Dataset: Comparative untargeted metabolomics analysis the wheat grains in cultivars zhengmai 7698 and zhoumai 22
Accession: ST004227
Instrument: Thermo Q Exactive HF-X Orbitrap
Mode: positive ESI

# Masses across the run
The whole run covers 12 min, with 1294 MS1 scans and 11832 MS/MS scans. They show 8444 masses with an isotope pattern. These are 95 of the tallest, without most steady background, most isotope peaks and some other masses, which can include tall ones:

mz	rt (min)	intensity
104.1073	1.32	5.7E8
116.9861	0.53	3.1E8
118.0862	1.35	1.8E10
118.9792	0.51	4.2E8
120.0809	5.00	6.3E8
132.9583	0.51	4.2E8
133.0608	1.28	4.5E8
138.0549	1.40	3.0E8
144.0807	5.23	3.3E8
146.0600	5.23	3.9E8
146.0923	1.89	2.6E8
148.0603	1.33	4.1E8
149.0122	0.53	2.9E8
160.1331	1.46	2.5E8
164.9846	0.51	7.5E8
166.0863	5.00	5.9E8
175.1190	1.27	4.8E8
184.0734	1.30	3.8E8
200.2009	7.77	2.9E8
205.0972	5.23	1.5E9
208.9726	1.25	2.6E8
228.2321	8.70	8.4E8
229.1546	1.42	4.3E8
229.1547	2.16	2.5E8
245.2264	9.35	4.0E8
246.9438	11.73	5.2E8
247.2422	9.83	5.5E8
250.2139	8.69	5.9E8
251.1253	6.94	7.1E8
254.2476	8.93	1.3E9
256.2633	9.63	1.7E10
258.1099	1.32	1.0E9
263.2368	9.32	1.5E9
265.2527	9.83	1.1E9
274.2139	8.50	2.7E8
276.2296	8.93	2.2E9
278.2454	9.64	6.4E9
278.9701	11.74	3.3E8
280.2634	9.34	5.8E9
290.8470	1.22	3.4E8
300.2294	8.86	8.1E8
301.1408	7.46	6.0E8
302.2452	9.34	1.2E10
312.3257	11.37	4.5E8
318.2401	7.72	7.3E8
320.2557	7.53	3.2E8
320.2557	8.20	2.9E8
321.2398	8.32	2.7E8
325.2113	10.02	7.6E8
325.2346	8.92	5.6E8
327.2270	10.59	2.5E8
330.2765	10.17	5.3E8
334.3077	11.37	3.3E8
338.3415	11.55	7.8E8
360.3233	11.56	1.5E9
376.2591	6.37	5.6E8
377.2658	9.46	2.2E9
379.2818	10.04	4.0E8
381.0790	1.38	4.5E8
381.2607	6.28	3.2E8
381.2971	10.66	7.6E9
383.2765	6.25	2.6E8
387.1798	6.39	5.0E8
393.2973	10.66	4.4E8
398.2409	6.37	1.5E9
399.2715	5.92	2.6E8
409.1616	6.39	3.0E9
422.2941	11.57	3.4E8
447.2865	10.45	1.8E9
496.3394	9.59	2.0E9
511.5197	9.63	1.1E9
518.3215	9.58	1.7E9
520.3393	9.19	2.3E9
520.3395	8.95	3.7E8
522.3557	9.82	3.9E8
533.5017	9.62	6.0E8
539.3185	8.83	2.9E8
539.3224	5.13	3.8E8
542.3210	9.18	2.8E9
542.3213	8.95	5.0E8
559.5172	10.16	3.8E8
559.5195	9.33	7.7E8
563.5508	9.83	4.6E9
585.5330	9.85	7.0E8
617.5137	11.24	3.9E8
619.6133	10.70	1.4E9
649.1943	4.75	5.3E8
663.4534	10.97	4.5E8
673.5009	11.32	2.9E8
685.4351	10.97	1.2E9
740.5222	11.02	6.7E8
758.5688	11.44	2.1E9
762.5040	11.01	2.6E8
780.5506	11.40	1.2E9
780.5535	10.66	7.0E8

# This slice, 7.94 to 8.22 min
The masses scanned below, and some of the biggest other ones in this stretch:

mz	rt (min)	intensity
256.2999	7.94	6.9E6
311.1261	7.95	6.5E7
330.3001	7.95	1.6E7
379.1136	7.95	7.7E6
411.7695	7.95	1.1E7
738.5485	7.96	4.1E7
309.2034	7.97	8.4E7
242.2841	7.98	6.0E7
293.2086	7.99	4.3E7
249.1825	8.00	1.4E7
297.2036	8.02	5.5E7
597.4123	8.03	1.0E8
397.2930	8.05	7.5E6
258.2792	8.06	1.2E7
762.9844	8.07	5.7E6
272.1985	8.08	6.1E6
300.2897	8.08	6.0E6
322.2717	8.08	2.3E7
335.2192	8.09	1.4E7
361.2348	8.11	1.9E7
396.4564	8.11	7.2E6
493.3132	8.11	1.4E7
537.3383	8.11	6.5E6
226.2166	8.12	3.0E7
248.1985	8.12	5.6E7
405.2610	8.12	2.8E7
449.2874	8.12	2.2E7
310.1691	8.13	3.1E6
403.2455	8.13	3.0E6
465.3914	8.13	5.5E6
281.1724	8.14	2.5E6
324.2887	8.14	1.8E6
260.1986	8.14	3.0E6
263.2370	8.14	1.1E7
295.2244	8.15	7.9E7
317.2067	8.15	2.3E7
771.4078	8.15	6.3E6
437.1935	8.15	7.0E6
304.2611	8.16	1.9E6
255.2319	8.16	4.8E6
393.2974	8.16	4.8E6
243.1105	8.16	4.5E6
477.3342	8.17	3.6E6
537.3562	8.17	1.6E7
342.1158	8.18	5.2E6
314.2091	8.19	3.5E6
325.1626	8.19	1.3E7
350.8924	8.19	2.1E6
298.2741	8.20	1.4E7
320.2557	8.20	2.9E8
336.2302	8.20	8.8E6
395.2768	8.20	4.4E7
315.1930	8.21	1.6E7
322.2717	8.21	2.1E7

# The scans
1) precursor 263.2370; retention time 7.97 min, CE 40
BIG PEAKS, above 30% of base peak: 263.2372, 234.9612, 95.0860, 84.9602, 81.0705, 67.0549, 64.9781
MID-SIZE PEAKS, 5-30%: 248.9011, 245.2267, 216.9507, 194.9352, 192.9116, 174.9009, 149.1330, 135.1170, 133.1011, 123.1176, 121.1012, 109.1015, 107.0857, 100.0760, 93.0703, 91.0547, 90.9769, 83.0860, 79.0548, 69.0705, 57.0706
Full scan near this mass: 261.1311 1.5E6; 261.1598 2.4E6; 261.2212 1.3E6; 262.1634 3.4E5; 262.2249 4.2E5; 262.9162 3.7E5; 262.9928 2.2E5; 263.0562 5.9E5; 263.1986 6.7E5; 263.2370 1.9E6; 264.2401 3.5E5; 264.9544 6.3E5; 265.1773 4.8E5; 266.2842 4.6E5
The ion is C18H31O+.
Peak assignments:
  263.2372 C18H31O+ (precursor)
  245.2267 C18H29+ loss of H2O
  149.1330 C11H17+
  135.1170 C10H15+
  133.1011 C10H13+
  123.1176 C9H15+
  121.1012 C9H13+
  109.1015 C8H13+
  107.0857 C8H11+
  95.0860 C7H11+
  93.0703 C7H9+
  91.0547 C7H7+
  83.0860 C6H11+
  81.0705 C6H9+
  79.0548 C6H7+
  69.0705 C5H9+
  67.0549 C5H7+
  57.0706 C4H9+

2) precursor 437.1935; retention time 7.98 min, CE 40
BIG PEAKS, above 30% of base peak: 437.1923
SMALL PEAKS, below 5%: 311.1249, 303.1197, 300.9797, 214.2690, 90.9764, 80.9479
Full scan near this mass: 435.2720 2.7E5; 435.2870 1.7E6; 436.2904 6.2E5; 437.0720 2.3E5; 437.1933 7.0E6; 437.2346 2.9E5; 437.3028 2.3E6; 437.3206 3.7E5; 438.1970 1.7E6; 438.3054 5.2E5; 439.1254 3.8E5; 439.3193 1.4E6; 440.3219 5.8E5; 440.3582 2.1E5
Tentative composition C24H30NaO6+.

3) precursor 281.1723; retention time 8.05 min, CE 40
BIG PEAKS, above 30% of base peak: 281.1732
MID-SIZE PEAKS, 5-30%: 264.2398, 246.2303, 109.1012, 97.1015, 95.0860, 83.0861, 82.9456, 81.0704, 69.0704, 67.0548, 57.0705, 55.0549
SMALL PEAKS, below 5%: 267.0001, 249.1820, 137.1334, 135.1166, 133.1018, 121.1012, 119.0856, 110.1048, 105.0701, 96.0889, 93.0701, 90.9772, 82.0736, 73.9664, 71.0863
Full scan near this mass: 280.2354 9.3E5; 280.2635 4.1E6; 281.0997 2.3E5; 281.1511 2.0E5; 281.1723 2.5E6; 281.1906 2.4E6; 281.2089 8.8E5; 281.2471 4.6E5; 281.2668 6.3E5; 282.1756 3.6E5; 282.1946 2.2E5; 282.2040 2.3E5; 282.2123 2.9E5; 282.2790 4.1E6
Ion C14H26NaO4+, likely [M+Na]+ of C14H26O4; structure open. The spectrum may be mixed.
Peak assignments:
  281.1732 C14H26NaO4+ (precursor)
  137.1334 C10H17+
  135.1166 C10H15+
  133.1018 C10H13+
  121.1012 C9H13+
  119.0856 C9H11+
  109.1012 C8H13+
  105.0701 C8H9+
  97.1015 C7H13+
  95.0860 C7H11+
  93.0701 C7H9+
  83.0861 C6H11+
  81.0704 C6H9+
  71.0863 C5H11+
  69.0704 C5H9+
  67.0548 C5H7+
  57.0705 C4H9+
  55.0549 C4H7+

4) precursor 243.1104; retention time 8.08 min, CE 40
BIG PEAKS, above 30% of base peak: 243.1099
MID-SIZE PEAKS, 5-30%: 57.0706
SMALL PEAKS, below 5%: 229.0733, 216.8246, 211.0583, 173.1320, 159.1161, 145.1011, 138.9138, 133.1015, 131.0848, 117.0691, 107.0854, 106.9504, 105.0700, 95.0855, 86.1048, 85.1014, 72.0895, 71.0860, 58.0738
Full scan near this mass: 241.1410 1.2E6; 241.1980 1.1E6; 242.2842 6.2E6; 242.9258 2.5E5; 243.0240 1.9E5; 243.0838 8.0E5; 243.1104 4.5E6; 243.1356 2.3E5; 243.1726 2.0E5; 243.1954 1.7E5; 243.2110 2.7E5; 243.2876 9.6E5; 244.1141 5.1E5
The ion is C12H16N2NaO2+. This ion alone may not settle the call.

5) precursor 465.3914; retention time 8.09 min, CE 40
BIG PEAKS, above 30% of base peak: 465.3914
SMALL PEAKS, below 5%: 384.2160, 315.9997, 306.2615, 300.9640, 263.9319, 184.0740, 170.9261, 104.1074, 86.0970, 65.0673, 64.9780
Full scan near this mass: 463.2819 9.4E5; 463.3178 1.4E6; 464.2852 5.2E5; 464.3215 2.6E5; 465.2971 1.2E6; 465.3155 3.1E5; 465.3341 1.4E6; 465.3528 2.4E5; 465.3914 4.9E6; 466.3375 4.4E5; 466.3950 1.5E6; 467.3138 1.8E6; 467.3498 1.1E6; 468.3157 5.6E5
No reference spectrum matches. No confident formula. Fragments with one fitting formula: 104.1074 C5H14NO+, 86.0970 C5H12N+.

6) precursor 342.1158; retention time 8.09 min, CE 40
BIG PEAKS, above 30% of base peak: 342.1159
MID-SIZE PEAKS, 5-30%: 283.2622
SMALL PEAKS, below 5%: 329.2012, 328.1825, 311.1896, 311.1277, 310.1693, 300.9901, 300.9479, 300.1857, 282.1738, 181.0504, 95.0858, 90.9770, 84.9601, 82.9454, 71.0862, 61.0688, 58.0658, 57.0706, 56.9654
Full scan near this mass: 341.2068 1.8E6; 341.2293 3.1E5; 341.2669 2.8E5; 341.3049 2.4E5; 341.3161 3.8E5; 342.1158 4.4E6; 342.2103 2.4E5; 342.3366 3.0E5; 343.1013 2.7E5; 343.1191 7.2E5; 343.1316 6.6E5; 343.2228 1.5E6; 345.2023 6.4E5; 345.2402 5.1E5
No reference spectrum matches. No confident formula. Fragments with one fitting formula: 95.0858 C7H11+, 71.0862 C5H11+, 58.0658 C3H8N+, 57.0706 C4H9+.

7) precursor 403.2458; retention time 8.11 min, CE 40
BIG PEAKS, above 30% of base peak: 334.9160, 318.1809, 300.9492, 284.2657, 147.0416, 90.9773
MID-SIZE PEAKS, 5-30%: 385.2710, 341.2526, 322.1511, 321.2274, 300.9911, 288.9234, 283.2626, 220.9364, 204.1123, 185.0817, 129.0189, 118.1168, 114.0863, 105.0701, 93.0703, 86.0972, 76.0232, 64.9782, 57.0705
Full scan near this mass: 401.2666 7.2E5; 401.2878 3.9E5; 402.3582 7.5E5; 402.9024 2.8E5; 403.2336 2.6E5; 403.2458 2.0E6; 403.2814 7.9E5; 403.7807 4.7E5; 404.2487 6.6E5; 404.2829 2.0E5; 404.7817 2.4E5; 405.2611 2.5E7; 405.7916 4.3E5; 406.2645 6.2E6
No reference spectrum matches. No confident formula. Fragments with one fitting formula: 129.0189 C5H5O4+, 105.0701 C8H9+, 93.0703 C7H9+, 86.0972 C5H12N+, 57.0705 C4H9+.

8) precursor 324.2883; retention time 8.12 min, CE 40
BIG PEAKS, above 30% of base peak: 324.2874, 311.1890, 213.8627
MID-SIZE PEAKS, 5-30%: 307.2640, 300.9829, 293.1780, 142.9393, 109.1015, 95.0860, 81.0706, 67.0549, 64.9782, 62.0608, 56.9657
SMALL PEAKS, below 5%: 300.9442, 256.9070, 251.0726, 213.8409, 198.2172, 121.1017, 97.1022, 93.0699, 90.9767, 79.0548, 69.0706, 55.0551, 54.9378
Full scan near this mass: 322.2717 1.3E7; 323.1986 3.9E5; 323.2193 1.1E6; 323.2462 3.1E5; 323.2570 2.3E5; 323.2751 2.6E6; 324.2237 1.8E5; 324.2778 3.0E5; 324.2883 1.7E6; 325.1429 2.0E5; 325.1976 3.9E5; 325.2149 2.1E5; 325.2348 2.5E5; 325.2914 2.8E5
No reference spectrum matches. No confident formula. Fragments with one fitting formula: 121.1017 C9H13+, 109.1015 C8H13+, 95.0860 C7H11+, 93.0699 C7H9+, 81.0706 C6H9+, 79.0548 C6H7+, 69.0706 C5H9+, 67.0549 C5H7+, 62.0608 C2H8NO+, 55.0551 C4H7+.

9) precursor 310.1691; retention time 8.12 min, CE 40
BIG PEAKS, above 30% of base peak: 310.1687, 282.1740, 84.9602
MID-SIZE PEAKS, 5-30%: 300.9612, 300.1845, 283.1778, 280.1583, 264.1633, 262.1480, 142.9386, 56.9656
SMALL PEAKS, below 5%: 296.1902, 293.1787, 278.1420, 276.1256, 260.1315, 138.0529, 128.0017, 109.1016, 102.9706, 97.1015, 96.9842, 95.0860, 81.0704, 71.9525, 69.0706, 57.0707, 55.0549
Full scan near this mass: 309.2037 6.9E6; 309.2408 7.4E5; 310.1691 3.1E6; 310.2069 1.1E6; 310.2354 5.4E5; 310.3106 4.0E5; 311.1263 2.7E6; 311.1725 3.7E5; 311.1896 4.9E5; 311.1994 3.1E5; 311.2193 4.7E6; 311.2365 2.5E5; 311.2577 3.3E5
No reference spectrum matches. No confident formula. Mass differences fit CO to 282.1740, CH2O to 280.1583, CH2O2 to 264.1633.

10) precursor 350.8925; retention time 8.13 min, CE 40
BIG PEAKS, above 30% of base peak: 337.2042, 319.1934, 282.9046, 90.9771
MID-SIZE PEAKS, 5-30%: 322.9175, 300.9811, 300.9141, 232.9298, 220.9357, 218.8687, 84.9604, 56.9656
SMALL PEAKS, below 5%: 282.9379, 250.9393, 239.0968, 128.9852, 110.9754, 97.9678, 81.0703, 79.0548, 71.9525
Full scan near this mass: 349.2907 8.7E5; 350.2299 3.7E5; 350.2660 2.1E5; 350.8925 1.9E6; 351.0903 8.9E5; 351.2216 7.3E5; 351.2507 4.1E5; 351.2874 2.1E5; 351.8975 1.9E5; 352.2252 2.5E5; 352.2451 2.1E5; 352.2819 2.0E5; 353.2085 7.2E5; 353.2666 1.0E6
Likely inorganic or metal-containing ion. The spectrum may be mixed.

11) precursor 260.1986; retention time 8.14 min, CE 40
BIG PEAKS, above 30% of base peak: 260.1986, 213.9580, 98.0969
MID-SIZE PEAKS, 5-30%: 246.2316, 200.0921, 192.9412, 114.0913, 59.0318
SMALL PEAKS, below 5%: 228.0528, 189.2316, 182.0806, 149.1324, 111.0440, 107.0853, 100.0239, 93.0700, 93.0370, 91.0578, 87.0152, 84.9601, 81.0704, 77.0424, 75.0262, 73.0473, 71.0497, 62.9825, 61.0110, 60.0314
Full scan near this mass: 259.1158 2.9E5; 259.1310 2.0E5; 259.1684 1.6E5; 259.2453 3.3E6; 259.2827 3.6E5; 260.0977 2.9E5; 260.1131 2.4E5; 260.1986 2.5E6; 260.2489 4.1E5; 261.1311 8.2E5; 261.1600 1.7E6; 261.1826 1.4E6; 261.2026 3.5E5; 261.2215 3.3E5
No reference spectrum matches. No confident formula. Fragments with one fitting formula: 98.0969 C6H12N+, 71.0497 C4H7O+.

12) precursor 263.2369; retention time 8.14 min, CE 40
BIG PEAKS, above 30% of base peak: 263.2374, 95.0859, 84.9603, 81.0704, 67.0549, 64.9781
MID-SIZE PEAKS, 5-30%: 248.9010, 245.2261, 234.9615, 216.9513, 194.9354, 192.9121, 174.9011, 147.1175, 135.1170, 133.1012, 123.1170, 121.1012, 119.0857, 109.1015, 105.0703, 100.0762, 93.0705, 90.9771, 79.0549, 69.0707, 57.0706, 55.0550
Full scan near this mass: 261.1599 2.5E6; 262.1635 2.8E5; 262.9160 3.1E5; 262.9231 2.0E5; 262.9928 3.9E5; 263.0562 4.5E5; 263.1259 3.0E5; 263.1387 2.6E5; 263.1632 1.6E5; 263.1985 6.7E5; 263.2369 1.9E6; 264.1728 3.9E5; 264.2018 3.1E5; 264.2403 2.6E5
The ion is C18H31O+. This scan alone may not settle the call. The spectrum may be mixed.
Peak assignments:
  263.2374 C18H31O+ (precursor)
  245.2261 C18H29+ loss of H2O
  147.1175 C11H15+
  135.1170 C10H15+
  133.1012 C10H13+
  123.1170 C9H15+
  121.1012 C9H13+
  119.0857 C9H11+
  109.1015 C8H13+
  105.0703 C8H9+
  95.0859 C7H11+
  93.0705 C7H9+
  81.0704 C6H9+
  79.0549 C6H7+
  69.0707 C5H9+
  67.0549 C5H7+
  57.0706 C4H9+
  55.0550 C4H7+

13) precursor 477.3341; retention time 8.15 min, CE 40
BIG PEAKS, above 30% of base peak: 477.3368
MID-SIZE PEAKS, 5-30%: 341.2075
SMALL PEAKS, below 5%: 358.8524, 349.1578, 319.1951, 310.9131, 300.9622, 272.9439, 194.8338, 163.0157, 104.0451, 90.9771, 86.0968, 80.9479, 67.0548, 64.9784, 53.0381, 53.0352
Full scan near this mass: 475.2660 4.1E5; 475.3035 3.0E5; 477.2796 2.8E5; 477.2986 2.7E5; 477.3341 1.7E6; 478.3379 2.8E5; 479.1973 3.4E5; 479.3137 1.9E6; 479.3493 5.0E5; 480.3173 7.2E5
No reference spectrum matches. No confident formula. Fragments with one fitting formula: 86.0968 C5H12N+, 67.0548 C5H7+, 53.0381 C4H5+.

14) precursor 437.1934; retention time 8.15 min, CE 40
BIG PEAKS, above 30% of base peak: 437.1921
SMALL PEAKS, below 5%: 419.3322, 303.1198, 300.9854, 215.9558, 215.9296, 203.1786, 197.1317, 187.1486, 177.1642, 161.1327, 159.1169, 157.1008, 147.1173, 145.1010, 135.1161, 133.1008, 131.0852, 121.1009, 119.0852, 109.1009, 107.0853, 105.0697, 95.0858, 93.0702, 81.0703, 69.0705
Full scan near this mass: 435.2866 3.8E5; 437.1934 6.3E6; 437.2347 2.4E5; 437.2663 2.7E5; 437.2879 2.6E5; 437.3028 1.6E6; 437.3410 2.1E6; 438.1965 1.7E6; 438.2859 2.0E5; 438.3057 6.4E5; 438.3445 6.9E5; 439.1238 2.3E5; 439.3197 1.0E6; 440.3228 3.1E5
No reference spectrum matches. No confident formula. Fragments with one fitting formula: 161.1327 C12H17+, 159.1169 C12H15+, 147.1173 C11H15+, 145.1010 C11H13+, 131.0852 C10H11+, 121.1009 C9H13+, 109.1009 C8H13+, 107.0853 C8H11+, 105.0697 C8H9+, 95.0858 C7H11+, 93.0702 C7H9+, 81.0703 C6H9+, 69.0705 C5H9+.

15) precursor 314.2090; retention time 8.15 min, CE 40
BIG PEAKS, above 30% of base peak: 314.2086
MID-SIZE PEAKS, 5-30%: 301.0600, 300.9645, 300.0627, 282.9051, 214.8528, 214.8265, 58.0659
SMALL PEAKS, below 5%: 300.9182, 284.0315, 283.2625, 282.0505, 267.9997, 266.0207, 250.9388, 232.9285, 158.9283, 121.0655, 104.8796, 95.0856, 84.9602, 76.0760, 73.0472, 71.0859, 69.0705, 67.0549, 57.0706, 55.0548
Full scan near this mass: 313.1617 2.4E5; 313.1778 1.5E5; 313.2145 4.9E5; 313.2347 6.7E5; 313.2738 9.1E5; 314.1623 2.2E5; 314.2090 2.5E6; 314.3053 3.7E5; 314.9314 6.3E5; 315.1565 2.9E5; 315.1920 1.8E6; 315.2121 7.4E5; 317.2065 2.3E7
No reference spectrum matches. No confident formula. Fragments with one fitting formula: 121.0655 C8H9O+, 95.0856 C7H11+, 76.0760 C3H10NO+, 71.0859 C5H11+, 69.0705 C5H9+, 67.0549 C5H7+, 58.0659 C3H8N+, 57.0706 C4H9+, 55.0548 C4H7+.

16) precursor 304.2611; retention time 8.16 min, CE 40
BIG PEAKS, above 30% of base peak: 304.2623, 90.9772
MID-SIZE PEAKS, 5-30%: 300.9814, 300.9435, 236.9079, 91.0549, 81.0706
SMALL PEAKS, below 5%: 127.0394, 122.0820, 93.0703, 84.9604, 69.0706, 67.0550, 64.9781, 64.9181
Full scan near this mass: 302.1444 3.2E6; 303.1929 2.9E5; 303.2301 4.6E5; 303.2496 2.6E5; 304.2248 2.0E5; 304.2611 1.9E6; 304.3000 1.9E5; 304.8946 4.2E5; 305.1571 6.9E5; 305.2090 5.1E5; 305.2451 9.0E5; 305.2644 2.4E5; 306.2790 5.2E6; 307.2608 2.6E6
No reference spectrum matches. No confident formula. Fragments with one fitting formula: 122.0820 C4H12NO3+, 93.0703 C7H9+, 91.0549 C7H7+, 81.0706 C6H9+, 69.0706 C5H9+, 67.0550 C5H7+.

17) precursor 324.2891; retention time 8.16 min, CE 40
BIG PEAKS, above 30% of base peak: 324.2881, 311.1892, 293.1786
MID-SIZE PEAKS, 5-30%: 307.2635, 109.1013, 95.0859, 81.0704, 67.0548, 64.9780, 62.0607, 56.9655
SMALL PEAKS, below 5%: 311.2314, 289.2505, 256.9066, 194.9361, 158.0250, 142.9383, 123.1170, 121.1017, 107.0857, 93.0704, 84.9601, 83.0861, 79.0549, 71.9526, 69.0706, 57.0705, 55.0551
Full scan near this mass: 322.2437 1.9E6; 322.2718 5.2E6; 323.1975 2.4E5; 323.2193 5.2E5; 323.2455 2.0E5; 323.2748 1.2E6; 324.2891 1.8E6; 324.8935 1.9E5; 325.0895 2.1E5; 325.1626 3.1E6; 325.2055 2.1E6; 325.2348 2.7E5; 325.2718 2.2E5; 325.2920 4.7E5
The ion is C20H38NO2+. This scan alone may not settle the call. Some main peaks are unassigned, so the spectrum may be mixed.

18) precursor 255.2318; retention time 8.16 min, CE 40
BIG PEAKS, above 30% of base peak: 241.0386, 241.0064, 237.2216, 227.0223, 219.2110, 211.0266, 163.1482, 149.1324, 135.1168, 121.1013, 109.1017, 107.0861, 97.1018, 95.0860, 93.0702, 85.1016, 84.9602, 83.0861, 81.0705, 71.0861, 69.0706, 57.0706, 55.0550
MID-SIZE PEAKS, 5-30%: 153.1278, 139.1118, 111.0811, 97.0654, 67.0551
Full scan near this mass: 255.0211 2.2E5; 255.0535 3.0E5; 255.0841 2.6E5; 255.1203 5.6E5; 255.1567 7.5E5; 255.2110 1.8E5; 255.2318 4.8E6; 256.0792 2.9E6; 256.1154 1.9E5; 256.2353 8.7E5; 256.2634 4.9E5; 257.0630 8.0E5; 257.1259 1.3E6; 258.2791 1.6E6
The ion is C16H31O2+.
Peak assignments:
  237.2216 C16H29O+ loss of H2O
  219.2110 C16H27+ loss of 2 H2O
  153.1278 C10H17O+
  139.1118 C9H15O+
  135.1168 C10H15+
  121.1013 C9H13+
  111.0811 C7H11O+
  109.1017 C8H13+
  107.0861 C8H11+
  97.1018 C7H13+
  97.0654 C6H9O+
  95.0860 C7H11+
  93.0702 C7H9+
  85.1016 C6H13+
  83.0861 C6H11+
  81.0705 C6H9+
  71.0861 C5H11+
  69.0706 C5H9+
  67.0551 C5H7+
  57.0706 C4H9+
  55.0550 C4H7+

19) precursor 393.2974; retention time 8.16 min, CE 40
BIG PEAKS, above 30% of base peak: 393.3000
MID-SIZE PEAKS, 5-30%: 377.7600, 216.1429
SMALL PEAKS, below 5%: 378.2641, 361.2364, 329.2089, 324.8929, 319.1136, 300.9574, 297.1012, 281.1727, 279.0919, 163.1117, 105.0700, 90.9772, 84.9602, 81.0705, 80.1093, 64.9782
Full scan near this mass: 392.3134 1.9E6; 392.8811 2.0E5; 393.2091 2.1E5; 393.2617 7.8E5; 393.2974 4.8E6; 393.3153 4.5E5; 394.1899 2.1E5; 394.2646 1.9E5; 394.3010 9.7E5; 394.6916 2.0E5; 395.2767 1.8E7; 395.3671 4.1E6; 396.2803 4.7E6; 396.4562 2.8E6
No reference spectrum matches. No confident formula. Fragments with one fitting formula: 105.0700 C8H9+, 81.0705 C6H9+.

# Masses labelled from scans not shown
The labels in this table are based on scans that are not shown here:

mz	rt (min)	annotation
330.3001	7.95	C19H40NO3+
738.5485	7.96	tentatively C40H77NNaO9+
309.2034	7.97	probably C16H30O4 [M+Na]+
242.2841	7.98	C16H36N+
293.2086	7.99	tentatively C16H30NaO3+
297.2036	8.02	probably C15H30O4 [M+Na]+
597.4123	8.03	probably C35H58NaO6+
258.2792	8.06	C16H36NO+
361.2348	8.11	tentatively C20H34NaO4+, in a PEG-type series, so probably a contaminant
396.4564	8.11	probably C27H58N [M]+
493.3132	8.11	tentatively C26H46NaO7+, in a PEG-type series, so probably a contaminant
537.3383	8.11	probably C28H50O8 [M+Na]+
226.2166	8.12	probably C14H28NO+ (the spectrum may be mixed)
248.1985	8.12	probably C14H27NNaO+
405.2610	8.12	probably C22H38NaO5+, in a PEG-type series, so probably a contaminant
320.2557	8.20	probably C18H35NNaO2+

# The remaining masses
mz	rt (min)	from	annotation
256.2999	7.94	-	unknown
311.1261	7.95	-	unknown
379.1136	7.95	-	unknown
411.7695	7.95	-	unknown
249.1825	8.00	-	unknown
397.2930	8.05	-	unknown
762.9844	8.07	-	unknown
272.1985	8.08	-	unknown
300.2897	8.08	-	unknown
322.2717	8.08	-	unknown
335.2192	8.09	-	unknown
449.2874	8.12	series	probably a PEG-type polymer or detergent, in a series with steps of C2H4O
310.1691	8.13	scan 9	unknown
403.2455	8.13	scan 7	unknown
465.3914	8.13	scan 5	unknown
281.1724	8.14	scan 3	probably C14H26O4 [M+Na]+ (the spectrum may be mixed)
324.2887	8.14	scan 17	probably C20H38NO2+ (the spectrum may be mixed)
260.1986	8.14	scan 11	unknown
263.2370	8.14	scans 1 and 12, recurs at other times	C18H31O+ (perhaps background, or a peak's tail)
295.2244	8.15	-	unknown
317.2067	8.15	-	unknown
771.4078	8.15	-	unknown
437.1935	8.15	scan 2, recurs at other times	tentatively C24H30NaO6+ (perhaps background, or a peak's tail)
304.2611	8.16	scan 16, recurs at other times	unknown (perhaps background, or a peak's tail)
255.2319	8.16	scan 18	C16H31O2+
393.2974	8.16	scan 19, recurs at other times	unknown (perhaps background, or a peak's tail)
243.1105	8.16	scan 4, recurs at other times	probably C12H16N2NaO2+ (perhaps background, or a peak's tail)
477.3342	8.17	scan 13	unknown
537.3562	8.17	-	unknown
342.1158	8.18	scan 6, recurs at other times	unknown (perhaps background, or a peak's tail)
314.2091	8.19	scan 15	unknown
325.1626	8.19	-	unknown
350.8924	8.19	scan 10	probably an inorganic or metal-containing ion
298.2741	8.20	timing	probably [M+H]+ of the molecule that gives 320.2557 (C18H35NO2)
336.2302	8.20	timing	probably [M+K]+ of the molecule that gives 320.2557 (C18H35NO2)
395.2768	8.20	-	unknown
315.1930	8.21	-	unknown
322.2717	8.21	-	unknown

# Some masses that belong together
- At 8.20 min, 3 masses probably come from one molecule, C18H35NO2: 320.2557 [M+Na]+, 298.2741 [M+H]+ and 336.2302 [M+K]+.